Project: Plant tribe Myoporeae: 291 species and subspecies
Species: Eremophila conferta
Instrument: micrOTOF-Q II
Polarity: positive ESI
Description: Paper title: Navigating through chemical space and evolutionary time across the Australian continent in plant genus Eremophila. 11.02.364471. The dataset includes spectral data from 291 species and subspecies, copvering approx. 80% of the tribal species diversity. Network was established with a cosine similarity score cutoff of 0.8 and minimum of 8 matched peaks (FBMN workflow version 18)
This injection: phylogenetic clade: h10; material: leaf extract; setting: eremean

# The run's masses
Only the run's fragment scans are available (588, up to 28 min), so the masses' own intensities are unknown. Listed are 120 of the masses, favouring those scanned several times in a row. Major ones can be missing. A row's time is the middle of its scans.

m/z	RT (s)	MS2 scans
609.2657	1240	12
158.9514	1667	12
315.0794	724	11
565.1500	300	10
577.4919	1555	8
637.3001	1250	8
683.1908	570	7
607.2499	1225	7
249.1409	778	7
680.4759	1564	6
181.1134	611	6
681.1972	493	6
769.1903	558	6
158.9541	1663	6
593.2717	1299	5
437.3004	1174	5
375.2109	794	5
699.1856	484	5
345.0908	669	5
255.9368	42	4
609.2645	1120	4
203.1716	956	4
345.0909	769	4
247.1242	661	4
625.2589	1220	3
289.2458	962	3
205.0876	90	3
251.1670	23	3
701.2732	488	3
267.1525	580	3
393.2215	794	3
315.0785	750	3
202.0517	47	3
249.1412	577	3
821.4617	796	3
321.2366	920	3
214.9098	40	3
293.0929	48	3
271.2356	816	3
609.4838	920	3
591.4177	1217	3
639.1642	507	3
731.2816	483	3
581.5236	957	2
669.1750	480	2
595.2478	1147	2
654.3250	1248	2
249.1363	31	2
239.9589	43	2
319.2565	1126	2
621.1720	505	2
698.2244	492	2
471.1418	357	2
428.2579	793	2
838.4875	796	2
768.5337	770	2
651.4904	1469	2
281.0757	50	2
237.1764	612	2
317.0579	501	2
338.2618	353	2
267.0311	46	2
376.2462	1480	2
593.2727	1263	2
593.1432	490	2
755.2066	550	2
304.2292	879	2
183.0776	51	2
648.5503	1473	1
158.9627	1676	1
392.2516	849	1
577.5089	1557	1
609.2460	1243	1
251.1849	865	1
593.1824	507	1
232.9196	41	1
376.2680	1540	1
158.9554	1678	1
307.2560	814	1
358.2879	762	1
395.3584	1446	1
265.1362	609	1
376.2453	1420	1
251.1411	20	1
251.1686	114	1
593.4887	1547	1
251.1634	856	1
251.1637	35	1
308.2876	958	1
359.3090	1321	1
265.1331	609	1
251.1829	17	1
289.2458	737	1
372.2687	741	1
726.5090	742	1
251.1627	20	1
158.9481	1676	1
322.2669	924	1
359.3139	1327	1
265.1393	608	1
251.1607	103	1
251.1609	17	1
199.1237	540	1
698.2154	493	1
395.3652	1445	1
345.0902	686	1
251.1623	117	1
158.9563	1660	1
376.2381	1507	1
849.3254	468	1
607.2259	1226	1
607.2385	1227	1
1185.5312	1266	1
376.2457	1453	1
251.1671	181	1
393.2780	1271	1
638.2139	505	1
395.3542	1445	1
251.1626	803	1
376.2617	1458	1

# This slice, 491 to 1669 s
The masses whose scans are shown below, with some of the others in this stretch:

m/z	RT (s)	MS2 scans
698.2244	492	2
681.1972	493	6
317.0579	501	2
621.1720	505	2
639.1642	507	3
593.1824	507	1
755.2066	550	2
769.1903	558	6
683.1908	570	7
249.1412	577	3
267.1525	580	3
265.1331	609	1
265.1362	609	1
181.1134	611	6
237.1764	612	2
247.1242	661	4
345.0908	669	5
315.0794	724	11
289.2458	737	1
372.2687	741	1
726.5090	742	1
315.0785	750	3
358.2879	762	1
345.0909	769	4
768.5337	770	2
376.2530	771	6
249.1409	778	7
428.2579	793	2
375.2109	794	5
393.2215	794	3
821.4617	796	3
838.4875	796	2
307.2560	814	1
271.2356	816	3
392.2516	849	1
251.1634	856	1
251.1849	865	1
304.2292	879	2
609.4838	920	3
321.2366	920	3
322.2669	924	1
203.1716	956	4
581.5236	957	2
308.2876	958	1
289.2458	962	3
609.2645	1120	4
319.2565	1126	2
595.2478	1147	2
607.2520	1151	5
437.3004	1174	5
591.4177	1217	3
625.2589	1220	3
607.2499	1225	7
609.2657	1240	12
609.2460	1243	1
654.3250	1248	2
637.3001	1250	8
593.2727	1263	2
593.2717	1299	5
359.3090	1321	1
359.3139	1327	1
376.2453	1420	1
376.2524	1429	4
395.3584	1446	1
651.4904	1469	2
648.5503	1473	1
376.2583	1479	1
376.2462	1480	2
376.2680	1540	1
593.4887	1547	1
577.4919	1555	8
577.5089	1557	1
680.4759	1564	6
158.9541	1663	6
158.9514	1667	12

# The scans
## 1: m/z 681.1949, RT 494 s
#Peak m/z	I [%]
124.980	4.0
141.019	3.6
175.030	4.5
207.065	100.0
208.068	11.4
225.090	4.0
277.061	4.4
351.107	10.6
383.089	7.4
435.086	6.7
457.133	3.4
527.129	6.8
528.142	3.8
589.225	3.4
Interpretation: Tentative composition C31H37O17+. This scan alone may not settle the call.

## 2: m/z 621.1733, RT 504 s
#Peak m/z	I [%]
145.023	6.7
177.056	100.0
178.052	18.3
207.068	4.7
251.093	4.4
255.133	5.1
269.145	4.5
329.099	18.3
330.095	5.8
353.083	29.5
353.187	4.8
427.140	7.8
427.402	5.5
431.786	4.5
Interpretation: Tentative composition C29H33O15+. This scan alone may not settle the call.

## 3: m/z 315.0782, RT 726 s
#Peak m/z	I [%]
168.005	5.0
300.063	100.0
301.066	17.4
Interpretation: Reads as metal adduct ion.

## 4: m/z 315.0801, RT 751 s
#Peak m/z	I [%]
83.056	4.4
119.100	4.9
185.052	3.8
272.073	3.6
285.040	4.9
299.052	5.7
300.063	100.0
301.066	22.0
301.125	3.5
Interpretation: Reads as metal adduct ion.

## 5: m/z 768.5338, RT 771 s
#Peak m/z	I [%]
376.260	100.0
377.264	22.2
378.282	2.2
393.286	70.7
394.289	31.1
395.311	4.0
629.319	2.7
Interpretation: Likely formula C21H33N3O3 ([2M+NH4]+, ion C42H70N7O6+). This ion alone may not settle the call.

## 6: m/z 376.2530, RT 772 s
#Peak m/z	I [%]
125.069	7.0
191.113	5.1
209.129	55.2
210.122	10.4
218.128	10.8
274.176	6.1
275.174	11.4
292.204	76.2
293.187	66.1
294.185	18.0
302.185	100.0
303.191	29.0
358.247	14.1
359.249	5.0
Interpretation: Tentative composition C21H34N3O3+.
Chance of each structure for C21H33N3O3 [M+H]+:
- 43% CC(C)(C)C(=O)Nc1cc(NC(=O)C(C)(C)C)cc(NC(=O)C(C)(C)C)c1
- 4% CC(C)CC(=O)Nc1cc(NC(=O)C(C)(C)C)cc(NC(=O)C(C)(C)C)c1
- 53% none of these

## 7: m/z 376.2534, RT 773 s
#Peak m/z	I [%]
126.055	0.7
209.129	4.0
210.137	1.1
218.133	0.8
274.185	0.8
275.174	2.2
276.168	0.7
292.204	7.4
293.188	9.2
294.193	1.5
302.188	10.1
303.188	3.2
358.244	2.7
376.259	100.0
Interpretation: Likely CC(C)(C)C(=O)Nc1cc(NC(=O)C(C)(C)C)cc(NC(=O)C(C)(C)C)c1 (C21H33N3O3, [M+H]+).

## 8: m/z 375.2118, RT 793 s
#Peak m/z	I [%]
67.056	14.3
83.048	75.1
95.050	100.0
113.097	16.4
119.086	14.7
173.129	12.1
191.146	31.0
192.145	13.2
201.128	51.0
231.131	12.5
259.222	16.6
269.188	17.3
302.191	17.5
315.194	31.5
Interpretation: Assigned ions: 95.050 C6H7O+, 83.048 C5H7O+. Tentative composition C22H31O5+.

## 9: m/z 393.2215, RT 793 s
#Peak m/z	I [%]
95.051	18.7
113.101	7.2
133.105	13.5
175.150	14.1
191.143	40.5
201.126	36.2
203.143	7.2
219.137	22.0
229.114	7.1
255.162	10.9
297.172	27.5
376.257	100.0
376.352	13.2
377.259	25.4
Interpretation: Peaks explained: 297.172 C16H25O5+, 255.162 C14H23O4+, 219.137 C14H19O2+, 201.126 C14H17O+, 191.143 C13H19O+, 95.051 C6H7O+. Likely formula C22H32O6 ([M+H]+, ion C22H33O6+). Much of the strong signal is not assigned to this ion.

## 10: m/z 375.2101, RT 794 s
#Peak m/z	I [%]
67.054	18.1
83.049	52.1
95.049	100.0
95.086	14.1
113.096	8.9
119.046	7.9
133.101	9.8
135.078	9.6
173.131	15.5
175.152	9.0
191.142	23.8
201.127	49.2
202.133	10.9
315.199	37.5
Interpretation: Tentative composition C29H27+. May be an in-source fragment. Much of the strong signal is not assigned to this ion.

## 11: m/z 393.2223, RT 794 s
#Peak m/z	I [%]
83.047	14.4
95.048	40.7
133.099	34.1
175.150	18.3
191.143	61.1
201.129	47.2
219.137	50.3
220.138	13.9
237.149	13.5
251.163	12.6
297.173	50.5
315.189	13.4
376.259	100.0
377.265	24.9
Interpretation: Likely formula C22H32O6 ([M+H]+, ion C22H33O6+). Class: Prenol lipids.
Chance of each structure:
- 13% Forskolin, C=CC1(C)CC(=O)C2(O)C(C)(O1)C(OC(C)=O)C(O)C1C(C)(C)CCC(O)C12C as [M+H-H2O]+
- 7% C=CC1(C)CC(=O)C2(O)C(C)(O1)C(OC(C)=O)C=C1C(C)(C)CCC(O)C12C as [M+H]+
- 6% C=CC1(C)CC(=O)C23C(C)(O1)C(OC(C)=O)C2(O)C1C(C)(C)CCC(O)C13C as [M+H]+
- 74% none of these

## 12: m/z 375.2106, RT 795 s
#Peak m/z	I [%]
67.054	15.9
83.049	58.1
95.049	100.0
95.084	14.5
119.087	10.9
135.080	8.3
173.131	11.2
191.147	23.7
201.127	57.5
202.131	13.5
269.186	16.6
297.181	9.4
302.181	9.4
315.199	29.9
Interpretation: Tentative composition C29H27+. May be an in-source fragment. Much of the strong signal is not assigned to this ion.

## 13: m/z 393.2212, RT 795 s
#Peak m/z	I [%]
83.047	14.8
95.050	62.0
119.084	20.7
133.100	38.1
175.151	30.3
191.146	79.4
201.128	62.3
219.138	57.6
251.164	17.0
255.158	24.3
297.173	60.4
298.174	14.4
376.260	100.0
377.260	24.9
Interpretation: Tentative composition C29H29O+. May be an in-source fragment. Much of the strong signal is not assigned to this ion.

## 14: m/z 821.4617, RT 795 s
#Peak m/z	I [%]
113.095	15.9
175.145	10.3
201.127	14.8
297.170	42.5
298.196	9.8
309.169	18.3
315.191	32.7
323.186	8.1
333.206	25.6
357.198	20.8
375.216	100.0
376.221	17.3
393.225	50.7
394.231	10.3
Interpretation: Tentative composition C44H69O14+. This scan alone may not settle the call.

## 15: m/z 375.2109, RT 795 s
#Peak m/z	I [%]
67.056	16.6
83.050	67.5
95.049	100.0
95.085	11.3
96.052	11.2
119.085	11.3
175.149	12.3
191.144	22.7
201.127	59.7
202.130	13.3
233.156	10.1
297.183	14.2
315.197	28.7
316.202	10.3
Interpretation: Tentative composition C29H27+. May be an in-source fragment. Much of the strong signal is not assigned to this ion.

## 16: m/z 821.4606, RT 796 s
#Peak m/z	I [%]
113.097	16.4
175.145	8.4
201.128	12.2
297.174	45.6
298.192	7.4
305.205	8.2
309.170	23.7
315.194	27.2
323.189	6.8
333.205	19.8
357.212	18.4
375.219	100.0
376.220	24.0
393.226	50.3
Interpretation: Fragments: 393.226 C22H33O6+, 375.219 C22H31O5+, 357.212 C15H33O9+, 333.205 C20H29O4+, 315.194 C20H27O3+, 309.170 C17H25O5+. Tentative composition C44H69O14+.

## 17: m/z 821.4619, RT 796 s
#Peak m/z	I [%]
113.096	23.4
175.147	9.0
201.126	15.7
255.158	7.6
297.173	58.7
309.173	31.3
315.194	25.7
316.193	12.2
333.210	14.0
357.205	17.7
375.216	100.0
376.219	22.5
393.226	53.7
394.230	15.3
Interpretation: Tentative composition C44H69O14+. This scan alone may not settle the call.

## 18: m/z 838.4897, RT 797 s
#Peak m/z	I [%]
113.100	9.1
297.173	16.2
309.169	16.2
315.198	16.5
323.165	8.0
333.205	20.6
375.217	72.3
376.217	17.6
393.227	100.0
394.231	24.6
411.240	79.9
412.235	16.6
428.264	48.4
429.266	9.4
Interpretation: Tentative composition C44H72NO14+. This ion alone may not settle the call.

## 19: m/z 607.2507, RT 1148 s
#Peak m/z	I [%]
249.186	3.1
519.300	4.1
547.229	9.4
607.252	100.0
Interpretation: Tentative composition C32H40NaO10+.

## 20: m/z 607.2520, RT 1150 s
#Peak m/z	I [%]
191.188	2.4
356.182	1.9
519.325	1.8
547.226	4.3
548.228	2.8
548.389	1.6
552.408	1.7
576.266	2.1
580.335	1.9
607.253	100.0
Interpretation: Tentative composition C32H40NaO10+. This scan alone may not settle the call.

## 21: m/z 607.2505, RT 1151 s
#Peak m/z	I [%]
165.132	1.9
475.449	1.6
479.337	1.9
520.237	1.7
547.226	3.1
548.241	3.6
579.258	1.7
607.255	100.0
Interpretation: Tentative composition C32H40NaO10+. This scan alone may not settle the call.

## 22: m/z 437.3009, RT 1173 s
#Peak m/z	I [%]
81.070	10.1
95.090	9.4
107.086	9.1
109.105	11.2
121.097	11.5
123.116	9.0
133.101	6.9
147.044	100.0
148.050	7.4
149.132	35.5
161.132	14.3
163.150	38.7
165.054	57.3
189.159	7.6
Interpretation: Tentative composition C29H41O3+.

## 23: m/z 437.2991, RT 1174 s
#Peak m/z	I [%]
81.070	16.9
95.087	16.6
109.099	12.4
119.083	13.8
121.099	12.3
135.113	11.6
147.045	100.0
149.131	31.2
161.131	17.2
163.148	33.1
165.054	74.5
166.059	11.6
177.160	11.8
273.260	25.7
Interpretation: Tentative composition C29H41O3+.

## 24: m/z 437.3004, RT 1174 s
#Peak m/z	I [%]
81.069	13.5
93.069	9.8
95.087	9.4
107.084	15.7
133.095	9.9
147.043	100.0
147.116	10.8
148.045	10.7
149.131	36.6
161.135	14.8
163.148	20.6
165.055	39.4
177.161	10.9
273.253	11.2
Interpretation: Tentative composition C29H41O3+.

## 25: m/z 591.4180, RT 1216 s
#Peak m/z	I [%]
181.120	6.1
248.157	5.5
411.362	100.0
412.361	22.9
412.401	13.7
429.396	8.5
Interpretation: Likely formula C35H58O7 ([M+H]+, ion C35H59O7+). This scan alone may not settle the call.
Chance of each structure for C35H58O7 [M+H]+:
- 43% CCC(CCC(C)C1CCC2C3C(=O)C=C4CC(OC5OC(CO)C(O)C(O)C5O)CCC4(C)C3CCC12C)C(C)C
- 57% none of these

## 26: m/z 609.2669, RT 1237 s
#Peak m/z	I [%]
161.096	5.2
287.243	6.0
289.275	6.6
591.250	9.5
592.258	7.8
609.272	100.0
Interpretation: Tentative composition C32H42NaO10+. This scan alone may not settle the call.

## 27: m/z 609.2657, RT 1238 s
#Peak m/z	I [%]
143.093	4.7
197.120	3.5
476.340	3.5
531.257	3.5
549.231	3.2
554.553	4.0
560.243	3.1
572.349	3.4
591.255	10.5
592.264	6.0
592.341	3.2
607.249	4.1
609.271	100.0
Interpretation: Tentative composition C32H42NaO10+. This scan alone may not settle the call.

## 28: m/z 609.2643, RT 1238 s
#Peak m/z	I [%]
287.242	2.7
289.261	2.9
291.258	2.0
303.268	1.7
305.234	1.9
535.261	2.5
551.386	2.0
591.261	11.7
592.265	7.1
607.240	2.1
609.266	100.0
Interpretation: Tentative composition C32H42NaO10+. This scan alone may not settle the call.

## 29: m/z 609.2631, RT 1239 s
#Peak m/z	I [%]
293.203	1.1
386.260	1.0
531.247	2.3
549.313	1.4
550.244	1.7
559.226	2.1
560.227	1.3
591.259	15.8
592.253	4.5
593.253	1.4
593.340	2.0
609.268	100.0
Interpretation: Tentative composition C32H42NaO10+. This scan alone may not settle the call.

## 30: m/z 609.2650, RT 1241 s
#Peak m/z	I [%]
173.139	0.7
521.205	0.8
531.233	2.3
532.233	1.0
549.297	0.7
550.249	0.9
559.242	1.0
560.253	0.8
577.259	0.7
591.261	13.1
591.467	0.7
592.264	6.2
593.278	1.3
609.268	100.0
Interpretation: Tentative composition C32H42NaO10+. This scan alone may not settle the call.

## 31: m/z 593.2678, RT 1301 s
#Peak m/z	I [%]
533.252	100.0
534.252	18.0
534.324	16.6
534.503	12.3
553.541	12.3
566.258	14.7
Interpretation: Tentative composition C32H42NaO9+. This scan alone may not settle the call.

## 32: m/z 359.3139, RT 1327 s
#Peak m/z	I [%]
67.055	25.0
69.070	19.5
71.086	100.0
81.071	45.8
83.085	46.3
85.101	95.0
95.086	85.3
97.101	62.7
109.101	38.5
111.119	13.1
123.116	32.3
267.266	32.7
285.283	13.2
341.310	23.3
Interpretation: [M+H]+ of MG 18:0, C21H42O4. This scan alone may not settle the call.

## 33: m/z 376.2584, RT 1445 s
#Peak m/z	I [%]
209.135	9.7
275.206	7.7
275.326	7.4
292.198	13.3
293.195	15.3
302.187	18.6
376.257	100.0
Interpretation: Tentative composition C21H34N3O3+. This scan alone may not settle the call.

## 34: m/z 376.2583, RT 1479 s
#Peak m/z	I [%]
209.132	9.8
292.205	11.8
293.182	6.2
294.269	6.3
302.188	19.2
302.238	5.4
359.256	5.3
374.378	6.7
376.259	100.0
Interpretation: Tentatively CC(C)(C)C(=O)Nc1cc(NC(=O)C(C)(C)C)cc(NC(=O)C(C)(C)C)c1 or a related isomer (C21H33N3O3, [M+H]+). Class: Benzene and substituted derivatives.
Chance of each structure for C21H33N3O3 [M+H]+:
- 38% CC(C)(C)C(=O)Nc1cc(NC(=O)C(C)(C)C)cc(NC(=O)C(C)(C)C)c1
- 62% none of these

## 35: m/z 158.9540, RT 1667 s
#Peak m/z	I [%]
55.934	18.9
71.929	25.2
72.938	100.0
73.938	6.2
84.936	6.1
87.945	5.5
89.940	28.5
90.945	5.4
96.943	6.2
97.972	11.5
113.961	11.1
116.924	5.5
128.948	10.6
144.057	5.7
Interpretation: Reads as inorganic or metal-containing ion.

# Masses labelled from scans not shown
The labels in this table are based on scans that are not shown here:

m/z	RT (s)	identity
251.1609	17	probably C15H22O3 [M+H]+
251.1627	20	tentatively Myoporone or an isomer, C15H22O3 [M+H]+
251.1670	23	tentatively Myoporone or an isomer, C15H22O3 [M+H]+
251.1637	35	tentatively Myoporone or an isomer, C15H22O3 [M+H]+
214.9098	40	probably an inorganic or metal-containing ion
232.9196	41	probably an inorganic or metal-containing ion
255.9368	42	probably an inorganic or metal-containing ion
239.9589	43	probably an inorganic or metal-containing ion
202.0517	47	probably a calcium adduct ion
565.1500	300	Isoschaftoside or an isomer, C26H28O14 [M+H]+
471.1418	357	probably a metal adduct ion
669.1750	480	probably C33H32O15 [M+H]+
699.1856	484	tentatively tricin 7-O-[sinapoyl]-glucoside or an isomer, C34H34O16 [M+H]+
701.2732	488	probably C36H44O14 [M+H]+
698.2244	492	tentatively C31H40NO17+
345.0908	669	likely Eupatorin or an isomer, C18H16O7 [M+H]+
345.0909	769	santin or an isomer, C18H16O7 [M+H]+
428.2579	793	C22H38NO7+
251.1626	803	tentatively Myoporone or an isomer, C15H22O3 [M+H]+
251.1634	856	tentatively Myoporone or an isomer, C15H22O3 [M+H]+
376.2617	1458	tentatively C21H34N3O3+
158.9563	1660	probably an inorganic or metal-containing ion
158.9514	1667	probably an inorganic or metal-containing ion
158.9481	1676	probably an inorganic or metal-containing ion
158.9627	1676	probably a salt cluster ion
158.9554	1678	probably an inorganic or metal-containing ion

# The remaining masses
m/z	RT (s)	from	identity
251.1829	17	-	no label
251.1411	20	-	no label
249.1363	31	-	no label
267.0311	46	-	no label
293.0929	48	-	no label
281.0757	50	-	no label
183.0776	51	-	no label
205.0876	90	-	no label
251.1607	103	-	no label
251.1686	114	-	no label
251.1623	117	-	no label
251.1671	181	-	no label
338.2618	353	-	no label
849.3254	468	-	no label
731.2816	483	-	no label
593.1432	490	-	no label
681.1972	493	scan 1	tentatively C31H37O17+
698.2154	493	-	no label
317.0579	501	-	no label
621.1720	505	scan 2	tentatively C29H33O15+
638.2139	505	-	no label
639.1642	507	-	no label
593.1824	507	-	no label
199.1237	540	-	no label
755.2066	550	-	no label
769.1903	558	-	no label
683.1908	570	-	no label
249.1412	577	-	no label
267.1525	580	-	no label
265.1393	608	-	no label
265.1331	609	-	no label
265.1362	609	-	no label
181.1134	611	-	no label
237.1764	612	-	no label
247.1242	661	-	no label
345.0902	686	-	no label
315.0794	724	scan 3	probably a metal adduct ion
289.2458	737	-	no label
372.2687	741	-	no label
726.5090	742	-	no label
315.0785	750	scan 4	probably a metal adduct ion
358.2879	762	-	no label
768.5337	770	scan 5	probably C21H33N3O3 [2M+NH4]+
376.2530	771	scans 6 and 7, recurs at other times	likely CC(C)(C)C(=O)Nc1cc(NC(=O)C(C)(C)C)cc(NC(=O)C(C)(C)C)c1, C21H33N3O3 [M+H]+, usually a lab contaminant (perhaps background, or a peak's tail)
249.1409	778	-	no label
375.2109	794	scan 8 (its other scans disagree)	tentatively C22H31O5+
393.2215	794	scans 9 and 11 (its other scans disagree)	probably C22H32O6 [M+H]+ (the spectrum may be mixed)
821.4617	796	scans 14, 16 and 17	tentatively C44H69O14+
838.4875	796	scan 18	tentatively C44H72NO14+
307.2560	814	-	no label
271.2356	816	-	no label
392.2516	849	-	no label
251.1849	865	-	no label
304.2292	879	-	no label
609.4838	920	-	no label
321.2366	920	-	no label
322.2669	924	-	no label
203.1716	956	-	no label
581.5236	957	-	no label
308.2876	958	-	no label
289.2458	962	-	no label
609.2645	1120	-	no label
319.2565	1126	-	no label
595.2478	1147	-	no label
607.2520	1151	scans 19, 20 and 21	tentatively C32H40NaO10+
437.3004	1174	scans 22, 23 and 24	tentatively C29H41O3+
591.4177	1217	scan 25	probably C35H58O7 [M+H]+
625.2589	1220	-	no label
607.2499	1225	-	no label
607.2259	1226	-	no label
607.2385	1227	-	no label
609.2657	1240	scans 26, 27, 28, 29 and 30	tentatively C32H42NaO10+
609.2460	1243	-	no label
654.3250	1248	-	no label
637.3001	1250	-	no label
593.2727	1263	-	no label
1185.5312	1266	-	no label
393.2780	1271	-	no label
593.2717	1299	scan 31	tentatively C32H42NaO9+
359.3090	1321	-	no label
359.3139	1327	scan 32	likely MG 18:0, C21H42O4 [M+H]+
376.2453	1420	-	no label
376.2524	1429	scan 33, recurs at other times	tentatively C21H34N3O3+ (perhaps background, or a peak's tail)
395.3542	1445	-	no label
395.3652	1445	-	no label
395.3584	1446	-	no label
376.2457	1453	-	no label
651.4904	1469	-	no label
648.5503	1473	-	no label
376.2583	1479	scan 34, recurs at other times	tentatively CC(C)(C)C(=O)Nc1cc(NC(=O)C(C)(C)C)cc(NC(=O)C(C)(C)C)c1 or an isomer, C21H33N3O3 [M+H]+, usually a lab contaminant (perhaps background, or a peak's tail)
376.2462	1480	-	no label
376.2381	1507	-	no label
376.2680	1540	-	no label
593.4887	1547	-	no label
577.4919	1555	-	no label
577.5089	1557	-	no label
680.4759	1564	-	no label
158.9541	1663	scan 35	probably an inorganic or metal-containing ion